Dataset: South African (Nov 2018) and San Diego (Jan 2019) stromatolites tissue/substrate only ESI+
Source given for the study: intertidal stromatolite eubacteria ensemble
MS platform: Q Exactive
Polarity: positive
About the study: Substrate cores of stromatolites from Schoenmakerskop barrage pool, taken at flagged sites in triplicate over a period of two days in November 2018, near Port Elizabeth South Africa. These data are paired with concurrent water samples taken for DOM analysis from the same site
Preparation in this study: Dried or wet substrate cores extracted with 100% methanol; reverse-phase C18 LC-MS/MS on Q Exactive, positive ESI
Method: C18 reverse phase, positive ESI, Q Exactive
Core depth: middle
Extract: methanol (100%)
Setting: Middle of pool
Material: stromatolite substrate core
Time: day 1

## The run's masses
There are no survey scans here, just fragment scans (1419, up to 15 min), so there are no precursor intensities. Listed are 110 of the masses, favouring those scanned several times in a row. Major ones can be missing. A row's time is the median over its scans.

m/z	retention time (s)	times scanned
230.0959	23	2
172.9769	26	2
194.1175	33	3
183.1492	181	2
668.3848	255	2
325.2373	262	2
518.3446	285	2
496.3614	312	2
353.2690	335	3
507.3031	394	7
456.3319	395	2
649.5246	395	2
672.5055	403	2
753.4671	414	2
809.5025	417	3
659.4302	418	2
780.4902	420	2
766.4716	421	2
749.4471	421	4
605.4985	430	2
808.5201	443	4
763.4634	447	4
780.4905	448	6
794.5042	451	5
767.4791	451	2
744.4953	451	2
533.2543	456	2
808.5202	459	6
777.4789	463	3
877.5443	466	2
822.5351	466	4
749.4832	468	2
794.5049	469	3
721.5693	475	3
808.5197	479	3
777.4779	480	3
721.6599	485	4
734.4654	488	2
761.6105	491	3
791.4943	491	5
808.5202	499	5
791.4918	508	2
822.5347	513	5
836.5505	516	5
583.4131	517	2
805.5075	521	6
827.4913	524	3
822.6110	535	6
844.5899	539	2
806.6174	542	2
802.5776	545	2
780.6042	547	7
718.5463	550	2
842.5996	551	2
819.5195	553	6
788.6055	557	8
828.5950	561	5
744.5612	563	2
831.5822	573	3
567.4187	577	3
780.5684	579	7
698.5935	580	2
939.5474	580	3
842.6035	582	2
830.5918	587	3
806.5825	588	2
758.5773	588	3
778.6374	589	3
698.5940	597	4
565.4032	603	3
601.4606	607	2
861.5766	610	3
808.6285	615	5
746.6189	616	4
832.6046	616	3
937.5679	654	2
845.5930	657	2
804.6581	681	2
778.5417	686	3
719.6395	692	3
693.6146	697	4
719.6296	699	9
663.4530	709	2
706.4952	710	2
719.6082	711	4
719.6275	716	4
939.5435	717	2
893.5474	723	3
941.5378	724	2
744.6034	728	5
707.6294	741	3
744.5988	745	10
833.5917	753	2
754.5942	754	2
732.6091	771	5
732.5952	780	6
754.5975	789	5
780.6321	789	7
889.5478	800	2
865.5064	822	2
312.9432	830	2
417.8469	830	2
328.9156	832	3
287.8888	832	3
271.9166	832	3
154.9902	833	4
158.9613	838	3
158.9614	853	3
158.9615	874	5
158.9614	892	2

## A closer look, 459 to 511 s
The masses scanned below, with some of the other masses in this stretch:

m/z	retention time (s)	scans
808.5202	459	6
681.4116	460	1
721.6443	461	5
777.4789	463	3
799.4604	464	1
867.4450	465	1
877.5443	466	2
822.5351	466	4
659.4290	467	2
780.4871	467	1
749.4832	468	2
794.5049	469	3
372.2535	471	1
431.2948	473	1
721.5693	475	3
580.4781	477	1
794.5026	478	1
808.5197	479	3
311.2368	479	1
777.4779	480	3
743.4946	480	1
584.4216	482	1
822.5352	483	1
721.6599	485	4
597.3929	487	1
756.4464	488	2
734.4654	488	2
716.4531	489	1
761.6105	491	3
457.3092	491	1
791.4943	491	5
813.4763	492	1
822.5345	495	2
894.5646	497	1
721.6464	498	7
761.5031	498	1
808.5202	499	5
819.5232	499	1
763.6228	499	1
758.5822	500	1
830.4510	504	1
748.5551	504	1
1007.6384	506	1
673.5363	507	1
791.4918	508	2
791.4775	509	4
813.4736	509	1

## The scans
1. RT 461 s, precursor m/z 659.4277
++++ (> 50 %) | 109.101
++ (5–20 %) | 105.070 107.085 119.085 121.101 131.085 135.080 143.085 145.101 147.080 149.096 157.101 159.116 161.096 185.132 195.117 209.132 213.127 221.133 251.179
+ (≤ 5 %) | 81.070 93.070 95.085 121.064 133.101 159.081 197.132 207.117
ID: Level 3: C42H58O6 | [M+H]+ | Fucoxanthin or isomer | CC(=O)OC1CC(C)(C)C(=C=CC(C)=CC=CC(C)=CC=CC=C(C)C=CC=C(C)C(=O)CC23OC2(C)CC(O)CC3(C)C)C(C)(O)C1. Compound class: Prenol lipids.
Peak assignments: 81.070: C6H9+; 93.070: C7H9+; 95.085: C7H11+; 105.070: C8H9+; 107.085: C8H11+; 109.101: C8H13+; 119.085: C9H11+; 121.101: C9H13+; 131.085: C10H11+; 133.101: C10H13+; 135.080: C9H11O+; 143.085: C11H11+; 145.101: C11H13+; 147.080: C10H11O+; 149.096: C10H13O+; 157.101: C12H13+; 159.081: C11H11O+; 159.116: C12H15+; 161.096: C11H13O+; 185.132: C14H17+; 195.117: C15H15+; 197.132: C15H17+; 207.117: C16H15+; 209.132: C16H17+; 213.127: C15H17O+; 221.133: C17H17+; 251.179: C19H23+

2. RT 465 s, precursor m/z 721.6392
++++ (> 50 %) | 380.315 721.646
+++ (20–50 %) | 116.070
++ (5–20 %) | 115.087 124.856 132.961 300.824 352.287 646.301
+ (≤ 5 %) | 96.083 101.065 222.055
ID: Fragments with one fitting formula: 116.070 C5H10NO2+, 115.087 C5H11N2O+.

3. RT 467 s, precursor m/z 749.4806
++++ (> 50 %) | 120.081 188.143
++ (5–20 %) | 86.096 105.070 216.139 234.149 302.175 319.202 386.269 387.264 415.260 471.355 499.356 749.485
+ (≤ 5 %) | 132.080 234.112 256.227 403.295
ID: Fragments with one fitting formula: 120.081 C8H10N+, 105.070 C8H9+, 86.096 C5H12N+. Commonly read as 120.081 (phenylalanine immonium), though other structures fit.

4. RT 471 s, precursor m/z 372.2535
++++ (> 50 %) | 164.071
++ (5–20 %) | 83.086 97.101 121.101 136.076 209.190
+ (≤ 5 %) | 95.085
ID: Likely formula C23H33NO3 ([M+H]+, ion C23H34NO3+). Confidence 0.86.
Peak assignments: 83.086: C6H11+; 97.101: C7H13+; 121.101: C9H13+; 136.076: C8H10NO+; 164.071: C9H10NO2+; 209.190: C14H25O+

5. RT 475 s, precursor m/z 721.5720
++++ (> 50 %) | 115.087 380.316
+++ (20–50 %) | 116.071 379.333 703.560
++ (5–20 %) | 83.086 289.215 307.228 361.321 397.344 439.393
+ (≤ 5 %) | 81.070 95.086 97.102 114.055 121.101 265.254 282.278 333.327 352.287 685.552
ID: Ion formula probably C42H77N2O7+. Confidence 0.59.
Peak assignments: 83.086: C6H11+; 95.086: C7H11+; 97.102: C7H13+; 114.055: C5H8NO2+; 115.087: C5H11N2O+; 116.071: C5H10NO2+; 121.101: C9H13+; 289.215: C19H29O2+; 361.321: C23H41N2O+; 379.333: C23H43N2O2+; 380.316: C23H42NO3+; 397.344: C23H45N2O3+; 439.393: C31H51O+; 703.560: C42H75N2O6+

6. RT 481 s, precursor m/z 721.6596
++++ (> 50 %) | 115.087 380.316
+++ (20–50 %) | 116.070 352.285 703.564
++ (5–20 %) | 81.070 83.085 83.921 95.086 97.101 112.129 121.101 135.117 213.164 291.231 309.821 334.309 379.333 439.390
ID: Fragments with one fitting formula: 135.117 C10H15+, 121.101 C9H13+, 116.070 C5H10NO2+, 115.087 C5H11N2O+, 97.101 C7H13+, 95.086 C7H11+, 83.085 C6H11+, 81.070 C6H9+.

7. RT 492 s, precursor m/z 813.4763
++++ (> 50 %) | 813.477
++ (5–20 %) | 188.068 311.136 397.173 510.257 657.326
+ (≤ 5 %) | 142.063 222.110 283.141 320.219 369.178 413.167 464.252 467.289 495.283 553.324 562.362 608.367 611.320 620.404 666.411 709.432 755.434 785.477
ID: Ion formula probably C45H66N4NaO8+. This ion alone may not settle the call. Confidence 0.58.
Peak assignments: 142.063: C8H9NNa+; 188.068: C9H11NNaO2+; 222.110: C10H17NNaO3+; 283.141: C15H20N2NaO2+; 311.136: C16H20N2NaO3+; 369.178: C19H26N2NaO4+; 510.257: C26H37N3NaO6+; 611.320: C34H44N4NaO5+; 657.326: C35H46N4NaO7+; 755.434: C42H60N4NaO7+; 813.477: C45H66N4NaO8+ (precursor)

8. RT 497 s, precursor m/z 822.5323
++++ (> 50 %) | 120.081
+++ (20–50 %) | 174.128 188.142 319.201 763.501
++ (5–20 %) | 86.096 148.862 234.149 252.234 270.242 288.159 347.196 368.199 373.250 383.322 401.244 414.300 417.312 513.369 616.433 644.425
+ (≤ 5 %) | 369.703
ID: Fragments with one fitting formula: 174.128 C12H16N+, 120.081 C8H10N+, 86.096 C5H12N+. Commonly read as 120.081 (phenylalanine immonium), though other structures fit.

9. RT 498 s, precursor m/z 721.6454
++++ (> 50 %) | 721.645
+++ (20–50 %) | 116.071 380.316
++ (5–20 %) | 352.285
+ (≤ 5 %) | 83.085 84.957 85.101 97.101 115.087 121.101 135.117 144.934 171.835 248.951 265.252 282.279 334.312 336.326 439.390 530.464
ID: Formula candidates: C44H85N2O5+, score 0.69. If C44H85N2O5+: peaks explained: 439.390 C26H51N2O3+, 380.316 C23H42NO3+, 352.285 C21H38NO3+, 336.326 C22H42NO+, 282.279 C18H36NO+, 265.252 C18H33O+, 135.117 C10H15+, 121.101 C9H13+, 116.071 C5H10NO2+, 97.101 C7H13+, 83.085 C6H11+.

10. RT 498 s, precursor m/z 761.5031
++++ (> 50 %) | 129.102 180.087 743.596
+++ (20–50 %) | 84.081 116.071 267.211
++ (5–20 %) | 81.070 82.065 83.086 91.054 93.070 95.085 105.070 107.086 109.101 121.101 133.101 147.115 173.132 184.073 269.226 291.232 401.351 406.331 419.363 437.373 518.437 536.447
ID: Fragments with one fitting formula: 173.132 C13H17+, 133.101 C10H13+, 129.102 C6H13N2O+, 121.101 C9H13+, 116.071 C5H10NO2+, 109.101 C8H13+, 107.086 C8H11+, 105.070 C8H9+, 95.085 C7H11+, 93.070 C7H9+, 91.054 C7H7+, 84.081 C5H10N+, 83.086 C6H11+, 82.065 C5H8N+, 81.070 C6H9+. Commonly read as 84.081 (lysine or pipecolate immonium), though other structures fit.

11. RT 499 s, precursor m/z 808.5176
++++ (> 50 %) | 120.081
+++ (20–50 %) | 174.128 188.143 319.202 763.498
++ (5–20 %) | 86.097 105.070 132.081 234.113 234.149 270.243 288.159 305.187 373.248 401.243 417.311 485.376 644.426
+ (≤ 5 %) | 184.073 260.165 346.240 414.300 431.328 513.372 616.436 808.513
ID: Ion formula probably C45H70N5O8+. Confidence 0.70.
Peak assignments: 86.097: C5H12N+; 105.070: C8H9+; 120.081: C8H10N+; 132.081: C9H10N+; 174.128: C12H16N+; 188.143: C13H18N+; 234.113: C13H16NO3+; 234.149: C14H20NO2+; 270.243: C16H32NO2+; 288.159: C17H22NO3+; 305.187: C17H25N2O3+; 319.202: C18H27N2O3+; 373.248: C22H33N2O3+; 401.243: C23H33N2O4+; 417.311: C25H41N2O3+; 431.328: C26H43N2O3+; 616.436: C40H58NO4+; 644.426: C36H58N3O7+; 763.498: C44H67N4O7+; 808.513: C45H70N5O8+ (precursor)

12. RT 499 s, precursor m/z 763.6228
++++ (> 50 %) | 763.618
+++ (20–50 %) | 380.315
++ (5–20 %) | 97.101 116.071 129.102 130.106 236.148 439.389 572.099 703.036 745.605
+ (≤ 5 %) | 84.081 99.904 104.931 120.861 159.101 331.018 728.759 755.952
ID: Fragments with one fitting formula: 129.102 C6H13N2O+, 116.071 C5H10NO2+, 97.101 C7H13+, 84.081 C5H10N+.

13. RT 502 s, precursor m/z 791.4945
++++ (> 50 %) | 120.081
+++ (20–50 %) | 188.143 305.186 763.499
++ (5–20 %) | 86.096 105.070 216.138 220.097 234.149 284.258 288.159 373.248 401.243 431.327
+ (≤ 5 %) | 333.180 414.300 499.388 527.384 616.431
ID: Ion formula probably C45H67N4O8+. Confidence 0.58.
Peak assignments: 86.096: C5H12N+; 105.070: C8H9+; 120.081: C8H10N+; 188.143: C13H18N+; 216.138: C14H18NO+; 220.097: C12H14NO3+; 234.149: C14H20NO2+; 284.258: C17H34NO2+; 288.159: C17H22NO3+; 305.186: C17H25N2O3+; 333.180: C18H25N2O4+; 373.248: C22H33N2O3+; 401.243: C23H33N2O4+; 431.327: C26H43N2O3+; 527.384: C32H51N2O4+; 763.499: C44H67N4O7+

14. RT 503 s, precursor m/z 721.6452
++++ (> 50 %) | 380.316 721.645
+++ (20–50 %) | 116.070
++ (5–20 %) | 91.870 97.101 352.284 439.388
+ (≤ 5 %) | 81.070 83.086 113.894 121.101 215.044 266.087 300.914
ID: Formula candidates: C44H85N2O5+, score 0.62. If C44H85N2O5+: peaks explained: 439.388 C26H51N2O3+, 380.316 C23H42NO3+, 352.284 C21H38NO3+, 121.101 C9H13+, 116.070 C5H10NO2+, 97.101 C7H13+, 83.086 C6H11+, 81.070 C6H9+.

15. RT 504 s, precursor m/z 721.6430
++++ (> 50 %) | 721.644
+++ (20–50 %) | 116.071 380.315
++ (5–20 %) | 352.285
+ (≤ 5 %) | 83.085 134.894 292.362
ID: Fragments with one fitting formula: 116.071 C5H10NO2+, 83.085 C6H11+. Formula candidates: C44H85N2O5+, score 0.09.

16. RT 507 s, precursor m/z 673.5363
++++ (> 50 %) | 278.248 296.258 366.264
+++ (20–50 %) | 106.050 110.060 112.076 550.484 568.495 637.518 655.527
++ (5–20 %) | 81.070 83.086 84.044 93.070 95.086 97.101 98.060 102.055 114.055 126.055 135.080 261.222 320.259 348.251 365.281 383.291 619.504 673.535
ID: Likely formula C37H72N2O8 ([M+H]+, ion C37H73N2O8+). Confidence 0.76.
Peak assignments: 81.070: C6H9+; 83.086: C6H11+; 84.044: C4H6NO+; 93.070: C7H9+; 95.086: C7H11+; 97.101: C7H13+; 98.060: C5H8NO+; 102.055: C4H8NO2+; 106.050: C3H8NO3+; 110.060: C6H8NO+; 112.076: C6H10NO+; 114.055: C5H8NO2+; 126.055: C6H8NO2+; 135.080: C9H11O+; 261.222: C18H29O+; 278.248: C18H32NO+; 296.258: C18H34NO2+; 320.259: C20H34NO2+; 366.264: C21H36NO4+; 383.291: C21H39N2O4+; 550.484: C34H64NO4+; 568.495: C34H66NO5+; 619.504: C37H67N2O5+; 655.527: C37H71N2O7+; 673.535: C37H73N2O8+ (precursor)

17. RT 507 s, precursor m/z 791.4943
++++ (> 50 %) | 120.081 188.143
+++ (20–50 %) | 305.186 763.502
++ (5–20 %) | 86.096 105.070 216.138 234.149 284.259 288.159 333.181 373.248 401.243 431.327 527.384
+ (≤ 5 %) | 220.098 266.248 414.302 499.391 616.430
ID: Ion formula probably C45H67N4O8+. Confidence 0.58.
Peak assignments: 86.096: C5H12N+; 105.070: C8H9+; 120.081: C8H10N+; 188.143: C13H18N+; 216.138: C14H18NO+; 234.149: C14H20NO2+; 284.259: C17H34NO2+; 288.159: C17H22NO3+; 305.186: C17H25N2O3+; 333.181: C18H25N2O4+; 373.248: C22H33N2O3+; 401.243: C23H33N2O4+; 431.327: C26H43N2O3+; 499.391: C31H51N2O3+; 527.384: C32H51N2O4+; 763.502: C44H67N4O7+

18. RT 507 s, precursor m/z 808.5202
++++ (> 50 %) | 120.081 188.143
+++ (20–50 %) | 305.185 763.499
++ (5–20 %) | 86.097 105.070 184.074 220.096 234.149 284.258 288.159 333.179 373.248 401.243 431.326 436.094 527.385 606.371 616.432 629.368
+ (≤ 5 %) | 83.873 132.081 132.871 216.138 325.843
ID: Ion formula probably C45H70N5O8+. Confidence 0.70.
Peak assignments: 86.097: C5H12N+; 105.070: C8H9+; 120.081: C8H10N+; 132.081: C9H10N+; 188.143: C13H18N+; 216.138: C14H18NO+; 220.096: C12H14NO3+; 234.149: C14H20NO2+; 284.258: C17H34NO2+; 288.159: C17H22NO3+; 373.248: C22H33N2O3+; 401.243: C23H33N2O4+; 431.326: C26H43N2O3+; 527.385: C32H51N2O4+; 616.432: C35H58N3O6+; 763.499: C44H67N4O7+

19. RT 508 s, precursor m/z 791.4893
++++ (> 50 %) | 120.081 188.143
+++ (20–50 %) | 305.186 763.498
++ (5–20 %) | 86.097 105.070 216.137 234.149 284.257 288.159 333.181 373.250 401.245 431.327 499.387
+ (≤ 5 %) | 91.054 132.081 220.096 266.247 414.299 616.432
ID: Fragments with one fitting formula: 120.081 C8H10N+, 105.070 C8H9+, 86.097 C5H12N+. Commonly read as 120.081 (phenylalanine immonium), though other structures fit.

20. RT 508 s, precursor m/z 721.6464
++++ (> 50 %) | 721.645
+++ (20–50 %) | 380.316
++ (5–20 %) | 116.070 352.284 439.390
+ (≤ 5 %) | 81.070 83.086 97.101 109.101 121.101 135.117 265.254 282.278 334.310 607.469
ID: Fragments with one fitting formula: 135.117 C10H15+, 116.070 C5H10NO2+, 83.086 C6H11+, 81.070 C6H9+. Formula candidates: C44H85N2O5+, score 0.36.

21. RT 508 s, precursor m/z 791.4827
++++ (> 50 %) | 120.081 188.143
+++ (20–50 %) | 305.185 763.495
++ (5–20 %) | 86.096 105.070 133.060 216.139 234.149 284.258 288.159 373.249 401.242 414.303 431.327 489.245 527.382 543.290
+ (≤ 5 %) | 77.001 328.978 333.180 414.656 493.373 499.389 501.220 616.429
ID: Fragments with one fitting formula: 120.081 C8H10N+, 105.070 C8H9+, 86.096 C5H12N+. Commonly read as 120.081 (phenylalanine immonium), 86.096 (leucine or isoleucine immonium), though other structures fit.

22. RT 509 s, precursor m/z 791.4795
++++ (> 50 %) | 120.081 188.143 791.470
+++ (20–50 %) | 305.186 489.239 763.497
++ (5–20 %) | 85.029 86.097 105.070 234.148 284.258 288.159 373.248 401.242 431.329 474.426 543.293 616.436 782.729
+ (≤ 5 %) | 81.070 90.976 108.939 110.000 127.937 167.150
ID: Fragments with one fitting formula: 120.081 C8H10N+, 105.070 C8H9+, 86.097 C5H12N+, 85.029 C4H5O2+. Commonly read as 120.081 (phenylalanine immonium), 86.097 (leucine or isoleucine immonium), though other structures fit.

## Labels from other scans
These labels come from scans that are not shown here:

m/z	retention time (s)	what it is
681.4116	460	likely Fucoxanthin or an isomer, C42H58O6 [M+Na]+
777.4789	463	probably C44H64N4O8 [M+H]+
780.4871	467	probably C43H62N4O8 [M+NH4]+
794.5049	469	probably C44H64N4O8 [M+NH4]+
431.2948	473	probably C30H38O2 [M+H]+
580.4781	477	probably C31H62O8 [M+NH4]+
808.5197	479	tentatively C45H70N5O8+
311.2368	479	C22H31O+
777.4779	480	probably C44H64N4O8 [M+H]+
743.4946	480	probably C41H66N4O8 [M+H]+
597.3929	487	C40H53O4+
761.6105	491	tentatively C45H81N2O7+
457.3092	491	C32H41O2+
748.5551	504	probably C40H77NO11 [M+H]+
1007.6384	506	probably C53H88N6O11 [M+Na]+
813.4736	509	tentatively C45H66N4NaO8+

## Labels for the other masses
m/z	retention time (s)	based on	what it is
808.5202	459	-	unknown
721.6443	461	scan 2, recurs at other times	unknown (perhaps background, or a peak's tail)
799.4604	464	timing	probably [M+Na]+ of the molecule that gives 777.4789 (C44H64N4O8)
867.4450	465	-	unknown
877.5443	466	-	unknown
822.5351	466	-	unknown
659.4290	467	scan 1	tentatively Fucoxanthin or an isomer, C42H58O6 [M+H]+
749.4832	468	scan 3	unknown
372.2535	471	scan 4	probably C23H33NO3 [M+H]+
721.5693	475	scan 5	tentatively C42H77N2O7+
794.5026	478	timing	probably [M+NH4]+ of the molecule that gives 777.4779 (C44H64N4O8)
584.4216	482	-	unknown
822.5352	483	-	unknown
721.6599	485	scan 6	unknown
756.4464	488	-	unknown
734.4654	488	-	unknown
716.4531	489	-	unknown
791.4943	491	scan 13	tentatively C45H67N4O8+
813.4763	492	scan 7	tentatively C45H66N4NaO8+
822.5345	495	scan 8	unknown
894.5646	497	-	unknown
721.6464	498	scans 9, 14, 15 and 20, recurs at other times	unknown (perhaps background, or a peak's tail)
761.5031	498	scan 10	unknown
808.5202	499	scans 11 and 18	tentatively C45H70N5O8+
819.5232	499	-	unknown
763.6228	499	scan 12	unknown
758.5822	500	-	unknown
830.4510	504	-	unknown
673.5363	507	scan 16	probably C37H72N2O8 [M+H]+
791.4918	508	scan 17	tentatively C45H67N4O8+
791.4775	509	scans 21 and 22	unknown

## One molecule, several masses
- At 463 s, 2 masses probably come from one molecule, C44H64N4O8: 777.4789 [M+H]+ and 799.4604 [M+Na]+.
- At 480 s, 2 masses probably come from one molecule, C44H64N4O8: 777.4779 [M+H]+ and 794.5026 [M+NH4]+.